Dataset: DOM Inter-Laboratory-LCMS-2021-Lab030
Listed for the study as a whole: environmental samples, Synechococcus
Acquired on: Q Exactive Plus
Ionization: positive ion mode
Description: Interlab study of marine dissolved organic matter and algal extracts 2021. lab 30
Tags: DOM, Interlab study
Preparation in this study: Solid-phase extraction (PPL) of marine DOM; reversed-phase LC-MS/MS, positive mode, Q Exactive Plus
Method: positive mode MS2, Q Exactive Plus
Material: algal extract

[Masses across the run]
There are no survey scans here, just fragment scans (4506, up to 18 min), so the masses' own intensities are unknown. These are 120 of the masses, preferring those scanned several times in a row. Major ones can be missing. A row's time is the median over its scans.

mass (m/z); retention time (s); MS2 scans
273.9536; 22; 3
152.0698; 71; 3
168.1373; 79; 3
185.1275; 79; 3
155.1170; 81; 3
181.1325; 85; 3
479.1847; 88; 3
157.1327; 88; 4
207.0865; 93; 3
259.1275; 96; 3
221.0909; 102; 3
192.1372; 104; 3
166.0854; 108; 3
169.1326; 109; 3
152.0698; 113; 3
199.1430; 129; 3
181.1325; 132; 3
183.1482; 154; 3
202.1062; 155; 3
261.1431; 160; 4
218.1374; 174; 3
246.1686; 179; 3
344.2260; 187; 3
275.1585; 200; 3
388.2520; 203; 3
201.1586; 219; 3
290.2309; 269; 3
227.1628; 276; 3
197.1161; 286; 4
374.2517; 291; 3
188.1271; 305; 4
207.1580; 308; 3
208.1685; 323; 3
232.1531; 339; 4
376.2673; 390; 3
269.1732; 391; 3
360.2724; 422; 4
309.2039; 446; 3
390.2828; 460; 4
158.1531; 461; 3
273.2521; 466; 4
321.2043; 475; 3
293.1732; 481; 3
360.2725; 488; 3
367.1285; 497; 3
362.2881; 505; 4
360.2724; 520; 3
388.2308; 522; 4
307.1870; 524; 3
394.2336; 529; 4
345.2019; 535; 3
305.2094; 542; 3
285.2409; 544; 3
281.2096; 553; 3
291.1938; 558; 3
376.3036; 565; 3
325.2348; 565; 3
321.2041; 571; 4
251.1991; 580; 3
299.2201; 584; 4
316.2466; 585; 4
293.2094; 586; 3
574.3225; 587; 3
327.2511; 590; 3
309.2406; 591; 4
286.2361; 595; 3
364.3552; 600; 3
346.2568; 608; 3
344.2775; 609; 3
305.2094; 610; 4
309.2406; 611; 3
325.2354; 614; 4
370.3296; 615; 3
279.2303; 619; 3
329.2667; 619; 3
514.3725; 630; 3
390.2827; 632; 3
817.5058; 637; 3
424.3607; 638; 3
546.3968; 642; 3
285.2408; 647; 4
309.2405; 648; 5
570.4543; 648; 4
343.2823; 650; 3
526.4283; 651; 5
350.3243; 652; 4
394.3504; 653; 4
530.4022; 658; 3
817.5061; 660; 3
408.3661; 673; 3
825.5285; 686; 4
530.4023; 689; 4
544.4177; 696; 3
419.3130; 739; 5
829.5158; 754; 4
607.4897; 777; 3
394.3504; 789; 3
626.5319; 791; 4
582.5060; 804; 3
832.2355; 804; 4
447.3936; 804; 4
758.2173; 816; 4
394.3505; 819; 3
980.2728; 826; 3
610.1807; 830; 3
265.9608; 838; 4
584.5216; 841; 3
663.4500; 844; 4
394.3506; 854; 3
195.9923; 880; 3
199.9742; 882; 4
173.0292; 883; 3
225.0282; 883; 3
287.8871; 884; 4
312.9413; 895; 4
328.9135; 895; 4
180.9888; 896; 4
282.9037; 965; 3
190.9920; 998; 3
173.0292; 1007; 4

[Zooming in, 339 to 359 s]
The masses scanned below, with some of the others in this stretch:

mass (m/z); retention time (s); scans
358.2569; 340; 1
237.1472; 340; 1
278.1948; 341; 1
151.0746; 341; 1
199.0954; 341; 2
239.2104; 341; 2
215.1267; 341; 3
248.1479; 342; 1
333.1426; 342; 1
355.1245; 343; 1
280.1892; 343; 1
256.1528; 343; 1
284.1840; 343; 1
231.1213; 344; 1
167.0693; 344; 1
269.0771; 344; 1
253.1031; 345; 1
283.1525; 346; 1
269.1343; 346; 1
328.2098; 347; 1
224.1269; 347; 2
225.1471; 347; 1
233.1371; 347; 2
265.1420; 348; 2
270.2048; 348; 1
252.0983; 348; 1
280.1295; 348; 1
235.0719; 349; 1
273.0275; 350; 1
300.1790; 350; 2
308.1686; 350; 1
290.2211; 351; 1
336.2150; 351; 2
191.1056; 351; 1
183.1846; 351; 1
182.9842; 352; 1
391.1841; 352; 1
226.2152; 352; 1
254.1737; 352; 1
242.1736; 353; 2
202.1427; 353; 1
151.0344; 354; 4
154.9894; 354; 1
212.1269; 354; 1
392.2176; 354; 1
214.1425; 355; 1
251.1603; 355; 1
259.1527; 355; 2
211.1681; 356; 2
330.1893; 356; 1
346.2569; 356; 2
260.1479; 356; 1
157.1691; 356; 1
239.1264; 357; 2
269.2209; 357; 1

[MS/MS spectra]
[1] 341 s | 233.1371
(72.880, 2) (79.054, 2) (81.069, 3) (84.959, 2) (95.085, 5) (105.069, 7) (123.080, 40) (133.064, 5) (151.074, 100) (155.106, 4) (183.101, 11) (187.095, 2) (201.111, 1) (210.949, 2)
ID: Ion C11H21O5+, likely [M+H]+ of C11H20O5; structure open.

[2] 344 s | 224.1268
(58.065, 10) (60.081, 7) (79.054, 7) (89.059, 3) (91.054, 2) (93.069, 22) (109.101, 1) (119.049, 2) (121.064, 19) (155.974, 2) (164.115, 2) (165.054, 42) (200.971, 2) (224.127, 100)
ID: Composition C12H18NO3+; not identified further.

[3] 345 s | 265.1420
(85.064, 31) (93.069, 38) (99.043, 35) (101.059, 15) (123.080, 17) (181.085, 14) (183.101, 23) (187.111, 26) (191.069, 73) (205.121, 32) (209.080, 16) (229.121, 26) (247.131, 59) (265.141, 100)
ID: Composition C15H21O4+; not identified further.

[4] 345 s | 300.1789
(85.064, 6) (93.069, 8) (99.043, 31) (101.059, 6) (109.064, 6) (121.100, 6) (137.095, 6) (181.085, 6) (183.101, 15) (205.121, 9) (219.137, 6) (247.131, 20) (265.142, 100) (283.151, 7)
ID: Composition C15H26NO5+; not identified further.

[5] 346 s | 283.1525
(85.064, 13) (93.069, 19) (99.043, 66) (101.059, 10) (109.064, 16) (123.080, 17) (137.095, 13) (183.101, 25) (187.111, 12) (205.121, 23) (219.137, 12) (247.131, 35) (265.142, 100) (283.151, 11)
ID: Composition C15H23O5+; not identified further. This ion alone may not settle the call.

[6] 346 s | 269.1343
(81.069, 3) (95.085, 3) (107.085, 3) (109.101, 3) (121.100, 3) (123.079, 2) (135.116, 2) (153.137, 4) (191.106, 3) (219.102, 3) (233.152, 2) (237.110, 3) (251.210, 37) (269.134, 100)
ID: Best ion formula, uncertain: C12H22NaO5+. This ion alone may not settle the call.

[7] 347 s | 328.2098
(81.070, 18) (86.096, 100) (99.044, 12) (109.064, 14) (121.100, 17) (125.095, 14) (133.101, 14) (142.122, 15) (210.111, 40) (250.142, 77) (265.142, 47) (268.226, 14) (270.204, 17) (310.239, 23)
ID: Best ion formula, uncertain: C17H30NO5+.

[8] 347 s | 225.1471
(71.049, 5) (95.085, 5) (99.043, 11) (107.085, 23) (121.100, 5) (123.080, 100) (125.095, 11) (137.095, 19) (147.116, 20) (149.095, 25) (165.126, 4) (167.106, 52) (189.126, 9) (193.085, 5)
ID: Composition C13H21O3+; not identified further.

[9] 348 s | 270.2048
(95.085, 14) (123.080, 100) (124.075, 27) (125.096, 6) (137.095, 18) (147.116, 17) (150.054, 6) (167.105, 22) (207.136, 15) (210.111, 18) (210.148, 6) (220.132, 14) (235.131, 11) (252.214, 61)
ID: Best ion formula, uncertain: C15H28NO3+.

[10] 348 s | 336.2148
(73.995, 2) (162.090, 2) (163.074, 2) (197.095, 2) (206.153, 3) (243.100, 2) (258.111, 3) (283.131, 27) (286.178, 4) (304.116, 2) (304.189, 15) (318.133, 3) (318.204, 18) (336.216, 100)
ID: Neutral losses: H2O to 318.204, CH4O to 304.189. No confident formula. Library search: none.

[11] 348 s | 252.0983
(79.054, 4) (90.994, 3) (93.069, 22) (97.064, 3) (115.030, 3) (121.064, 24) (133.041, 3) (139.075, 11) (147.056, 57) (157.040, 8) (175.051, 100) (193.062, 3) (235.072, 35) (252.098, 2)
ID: Ion C10H19ClNO4+, likely [M+NH4]+ of C10H15ClO4; structure open.

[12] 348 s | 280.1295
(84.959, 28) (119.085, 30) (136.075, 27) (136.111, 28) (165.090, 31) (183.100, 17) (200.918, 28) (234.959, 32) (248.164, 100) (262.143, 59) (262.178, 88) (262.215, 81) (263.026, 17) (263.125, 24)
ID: Composition C13H23KNO3+; not identified further. This ion alone may not settle the call.

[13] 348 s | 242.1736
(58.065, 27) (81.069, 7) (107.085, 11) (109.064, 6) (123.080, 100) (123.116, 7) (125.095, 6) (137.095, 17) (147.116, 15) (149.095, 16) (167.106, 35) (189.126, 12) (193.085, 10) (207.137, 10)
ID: Composition C13H24NO3+; not identified further.

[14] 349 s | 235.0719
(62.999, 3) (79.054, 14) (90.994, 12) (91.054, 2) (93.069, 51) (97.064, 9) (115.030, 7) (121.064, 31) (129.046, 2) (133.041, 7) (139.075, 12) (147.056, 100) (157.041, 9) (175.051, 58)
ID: Comes out with scan 11, and together they fit one molecule, C10H15ClO4, as [M+NH4]+ there and [M+H]+ here. Without that clue: Composition C11H16KO3+; not identified further. This ion alone may not settle the call.

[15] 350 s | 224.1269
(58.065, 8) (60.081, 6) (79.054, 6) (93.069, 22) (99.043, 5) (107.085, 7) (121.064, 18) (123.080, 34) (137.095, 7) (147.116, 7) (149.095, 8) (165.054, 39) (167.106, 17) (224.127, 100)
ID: Composition C12H18NO3+; not identified further.

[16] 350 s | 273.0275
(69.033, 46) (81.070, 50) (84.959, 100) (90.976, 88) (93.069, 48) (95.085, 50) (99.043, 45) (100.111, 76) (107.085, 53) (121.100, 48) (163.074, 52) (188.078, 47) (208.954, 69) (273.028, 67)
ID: Elutes with scan 11, and the two masses fit one molecule, C10H15ClO4, as [M+NH4]+ there and [M+K]+ here. So this ion is probably C10H15ClKO4+.

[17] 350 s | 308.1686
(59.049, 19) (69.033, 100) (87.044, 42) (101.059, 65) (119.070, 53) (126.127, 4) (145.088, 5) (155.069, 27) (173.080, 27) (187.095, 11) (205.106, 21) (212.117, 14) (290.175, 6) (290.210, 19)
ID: Ion C13H26NO7+, likely [M+NH4]+ of C13H22O7; structure open. Likely class: Carboxylic acids and derivatives.
Chance of each structure for C13H22O7 [M+NH4]+: COC(=O)CC(C)OC(=O)CC(C)OC(=O)CC(C)O 46%; none of these 54%

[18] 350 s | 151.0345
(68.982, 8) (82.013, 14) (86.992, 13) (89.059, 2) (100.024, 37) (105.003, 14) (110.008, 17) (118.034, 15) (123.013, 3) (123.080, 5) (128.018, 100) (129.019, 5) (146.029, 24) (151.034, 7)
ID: Reads as magnesium adduct ion (MgC5H7N2O2+).

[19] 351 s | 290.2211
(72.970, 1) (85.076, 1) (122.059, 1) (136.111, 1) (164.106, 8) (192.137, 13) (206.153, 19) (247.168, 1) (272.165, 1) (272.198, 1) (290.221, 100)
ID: By mass alone: 164.106 C10H14NO+, 122.059 C7H8NO+. Ranked ion formulas (unconfirmed): C17H28N3O+ 0.87. Top candidate: [M+H]+ of C17H27N3O. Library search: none.

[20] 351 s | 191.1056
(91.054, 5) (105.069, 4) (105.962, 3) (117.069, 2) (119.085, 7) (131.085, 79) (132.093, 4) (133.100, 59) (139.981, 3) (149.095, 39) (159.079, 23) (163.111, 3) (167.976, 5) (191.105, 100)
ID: Composition C12H15O2+; not identified further.

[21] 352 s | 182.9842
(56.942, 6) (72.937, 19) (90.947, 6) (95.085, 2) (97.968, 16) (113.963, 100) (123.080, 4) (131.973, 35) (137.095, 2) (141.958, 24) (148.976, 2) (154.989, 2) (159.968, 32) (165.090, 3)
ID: Likely inorganic or metal-containing ion.

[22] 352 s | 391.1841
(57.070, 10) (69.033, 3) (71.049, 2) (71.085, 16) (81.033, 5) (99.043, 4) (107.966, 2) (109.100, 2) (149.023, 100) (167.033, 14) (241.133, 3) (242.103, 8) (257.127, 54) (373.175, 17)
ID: Best ion formula, uncertain: C20H27N2O6+.

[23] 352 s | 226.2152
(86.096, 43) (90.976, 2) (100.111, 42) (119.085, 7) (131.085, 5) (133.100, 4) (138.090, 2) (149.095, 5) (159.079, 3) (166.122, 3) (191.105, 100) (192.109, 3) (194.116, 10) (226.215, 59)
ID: By mass alone: 100.111 C6H14N+, 86.096 C5H12N+. No confident formula. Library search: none.

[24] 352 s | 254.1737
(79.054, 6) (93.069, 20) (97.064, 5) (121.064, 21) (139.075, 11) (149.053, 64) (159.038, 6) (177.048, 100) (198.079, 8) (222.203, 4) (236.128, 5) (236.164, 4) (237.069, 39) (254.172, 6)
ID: By mass alone: 139.075 C8H11O2+, 121.064 C8H9O+, 97.064 C6H9O+, 93.069 C7H9+, 79.054 C6H7+. No confident formula. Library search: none.

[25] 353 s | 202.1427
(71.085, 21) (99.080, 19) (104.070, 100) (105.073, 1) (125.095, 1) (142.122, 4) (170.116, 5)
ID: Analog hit: a known compound | CCCCCC(=O)NC(C)C(=O)O | [M+H]+ | delta +14.0157 | +CH2. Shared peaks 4, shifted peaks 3. That gives C10H19NO3 ([M+H]+). The formula is firmer than the structure.

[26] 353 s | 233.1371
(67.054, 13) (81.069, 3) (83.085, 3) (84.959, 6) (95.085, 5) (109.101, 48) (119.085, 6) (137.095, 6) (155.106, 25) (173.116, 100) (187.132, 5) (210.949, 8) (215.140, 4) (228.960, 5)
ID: Ion C11H21O5+, likely [M+H]+ of C11H20O5; structure open.

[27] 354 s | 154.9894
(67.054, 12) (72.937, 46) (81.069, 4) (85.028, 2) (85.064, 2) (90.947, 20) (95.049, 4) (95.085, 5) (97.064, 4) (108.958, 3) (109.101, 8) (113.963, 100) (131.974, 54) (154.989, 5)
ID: Likely inorganic or metal-containing ion.

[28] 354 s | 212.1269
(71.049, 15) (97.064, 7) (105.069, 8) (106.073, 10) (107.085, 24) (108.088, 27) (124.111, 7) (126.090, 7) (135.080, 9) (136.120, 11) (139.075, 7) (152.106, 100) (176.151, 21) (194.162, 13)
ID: Composition C11H18NO3+; not identified further.

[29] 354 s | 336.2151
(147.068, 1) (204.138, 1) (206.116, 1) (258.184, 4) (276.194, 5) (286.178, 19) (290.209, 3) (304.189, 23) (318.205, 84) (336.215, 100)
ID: Ion C19H30NO4+, likely [M+H]+ of C19H29NO4; structure open.
Chance of each structure for C19H29NO4 [M+H]+: methyl 7-[5-(3-oxooct-1-enyl)-1,3-oxazol-4-yl]heptanoate, CCCCCC(=O)C=Cc1ocnc1CCCCCCC(=O)OC 5%; 4-[(11-methoxy-11-oxoundecyl)amino]benzoic acid, COC(=O)CCCCCCCCCCNc1ccc(C(=O)O)cc1 4%; COC(=O)c1ccc(CCCCCCCCCCCC(=O)O)cn1 (in silico) 4%; COC1CCC2CC3N(C)CCC45C(OC1C24)C(=O)CC(C)C35O 4%; none of these 83%

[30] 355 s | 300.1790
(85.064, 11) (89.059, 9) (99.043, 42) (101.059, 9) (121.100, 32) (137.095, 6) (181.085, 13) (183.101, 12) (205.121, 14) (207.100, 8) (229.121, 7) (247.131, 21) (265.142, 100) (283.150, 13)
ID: Composition C15H26NO5+; not identified further.

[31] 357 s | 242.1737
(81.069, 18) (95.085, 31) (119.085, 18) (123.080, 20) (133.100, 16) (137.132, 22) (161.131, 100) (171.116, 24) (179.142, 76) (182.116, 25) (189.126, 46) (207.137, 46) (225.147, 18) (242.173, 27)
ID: Composition C13H24NO3+; not identified further.

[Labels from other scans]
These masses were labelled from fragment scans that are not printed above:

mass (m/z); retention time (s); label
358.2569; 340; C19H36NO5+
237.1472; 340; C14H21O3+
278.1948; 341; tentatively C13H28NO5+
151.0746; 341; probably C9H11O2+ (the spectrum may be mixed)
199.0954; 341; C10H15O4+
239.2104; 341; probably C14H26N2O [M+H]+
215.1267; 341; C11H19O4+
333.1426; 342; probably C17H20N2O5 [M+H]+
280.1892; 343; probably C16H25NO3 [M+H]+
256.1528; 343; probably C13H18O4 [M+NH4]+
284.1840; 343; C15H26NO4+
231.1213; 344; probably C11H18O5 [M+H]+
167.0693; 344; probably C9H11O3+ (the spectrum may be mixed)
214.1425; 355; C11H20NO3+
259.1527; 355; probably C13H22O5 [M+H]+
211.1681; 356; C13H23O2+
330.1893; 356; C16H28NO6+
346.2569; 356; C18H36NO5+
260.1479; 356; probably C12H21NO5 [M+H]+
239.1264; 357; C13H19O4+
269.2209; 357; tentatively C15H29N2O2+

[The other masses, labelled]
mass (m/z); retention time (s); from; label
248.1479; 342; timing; probably [M+NH4]+ of the molecule that gives 231.1213 (C11H18O5)
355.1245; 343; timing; probably [M+Na]+ of the molecule that gives 333.1426 (C17H20N2O5)
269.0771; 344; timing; probably [M+K]+ of the molecule that gives 231.1213 (C11H18O5)
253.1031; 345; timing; probably [M+Na]+ of the molecule that gives 231.1213 (C11H18O5)
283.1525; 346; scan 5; probably C15H23O5+
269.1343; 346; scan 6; tentatively C12H22NaO5+
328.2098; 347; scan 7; tentatively C17H30NO5+
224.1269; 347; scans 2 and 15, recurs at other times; C12H18NO3+ (perhaps background, or a peak's tail)
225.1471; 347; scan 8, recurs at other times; C13H21O3+ (perhaps background, or a peak's tail)
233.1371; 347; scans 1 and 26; probably C11H20O5 [M+H]+
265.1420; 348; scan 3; C15H21O4+
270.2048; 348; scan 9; tentatively C15H28NO3+
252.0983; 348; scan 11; probably C10H15ClO4 [M+NH4]+
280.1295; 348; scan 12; probably C13H23KNO3+
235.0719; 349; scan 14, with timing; probably C11H16KO3+, though it may just be [M+H]+ of the molecule that gives 252.0983 (C10H15ClO4)
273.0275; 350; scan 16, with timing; probably [M+K]+ of the molecule that gives 252.0983 (C10H15ClO4)
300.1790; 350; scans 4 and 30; C15H26NO5+
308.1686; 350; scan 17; probably C13H22O7 [M+NH4]+
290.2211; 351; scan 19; unknown
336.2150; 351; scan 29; probably C19H29NO4 [M+H]+
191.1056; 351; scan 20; C12H15O2+
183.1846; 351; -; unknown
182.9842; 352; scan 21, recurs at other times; probably an inorganic or metal-containing ion (perhaps background, or a peak's tail)
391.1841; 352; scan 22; tentatively C20H27N2O6+
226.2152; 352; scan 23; unknown
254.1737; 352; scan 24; unknown
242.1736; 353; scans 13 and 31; C13H24NO3+
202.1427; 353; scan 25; probably C10H19NO3 [M+H]+
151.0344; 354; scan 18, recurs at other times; probably a magnesium adduct ion (perhaps background, or a peak's tail)
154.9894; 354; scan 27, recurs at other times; probably an inorganic or metal-containing ion (perhaps background, or a peak's tail)
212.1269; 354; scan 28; C11H18NO3+
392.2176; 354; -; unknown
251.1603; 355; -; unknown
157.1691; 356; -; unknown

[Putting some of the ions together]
- At 342 s, 2 masses probably come from one molecule, C17H20N2O5: 333.1426 [M+H]+ and 355.1245 [M+Na]+.
- At 344 s, 4 masses probably come from one molecule, C11H18O5: 231.1213 [M+H]+, 253.1031 [M+Na]+, 248.1479 [M+NH4]+ and 269.0771 [M+K]+.
- At 348 s, 2 masses probably come from one molecule, C10H15ClO4: 252.0983 [M+NH4]+ and 273.0275 [M+K]+.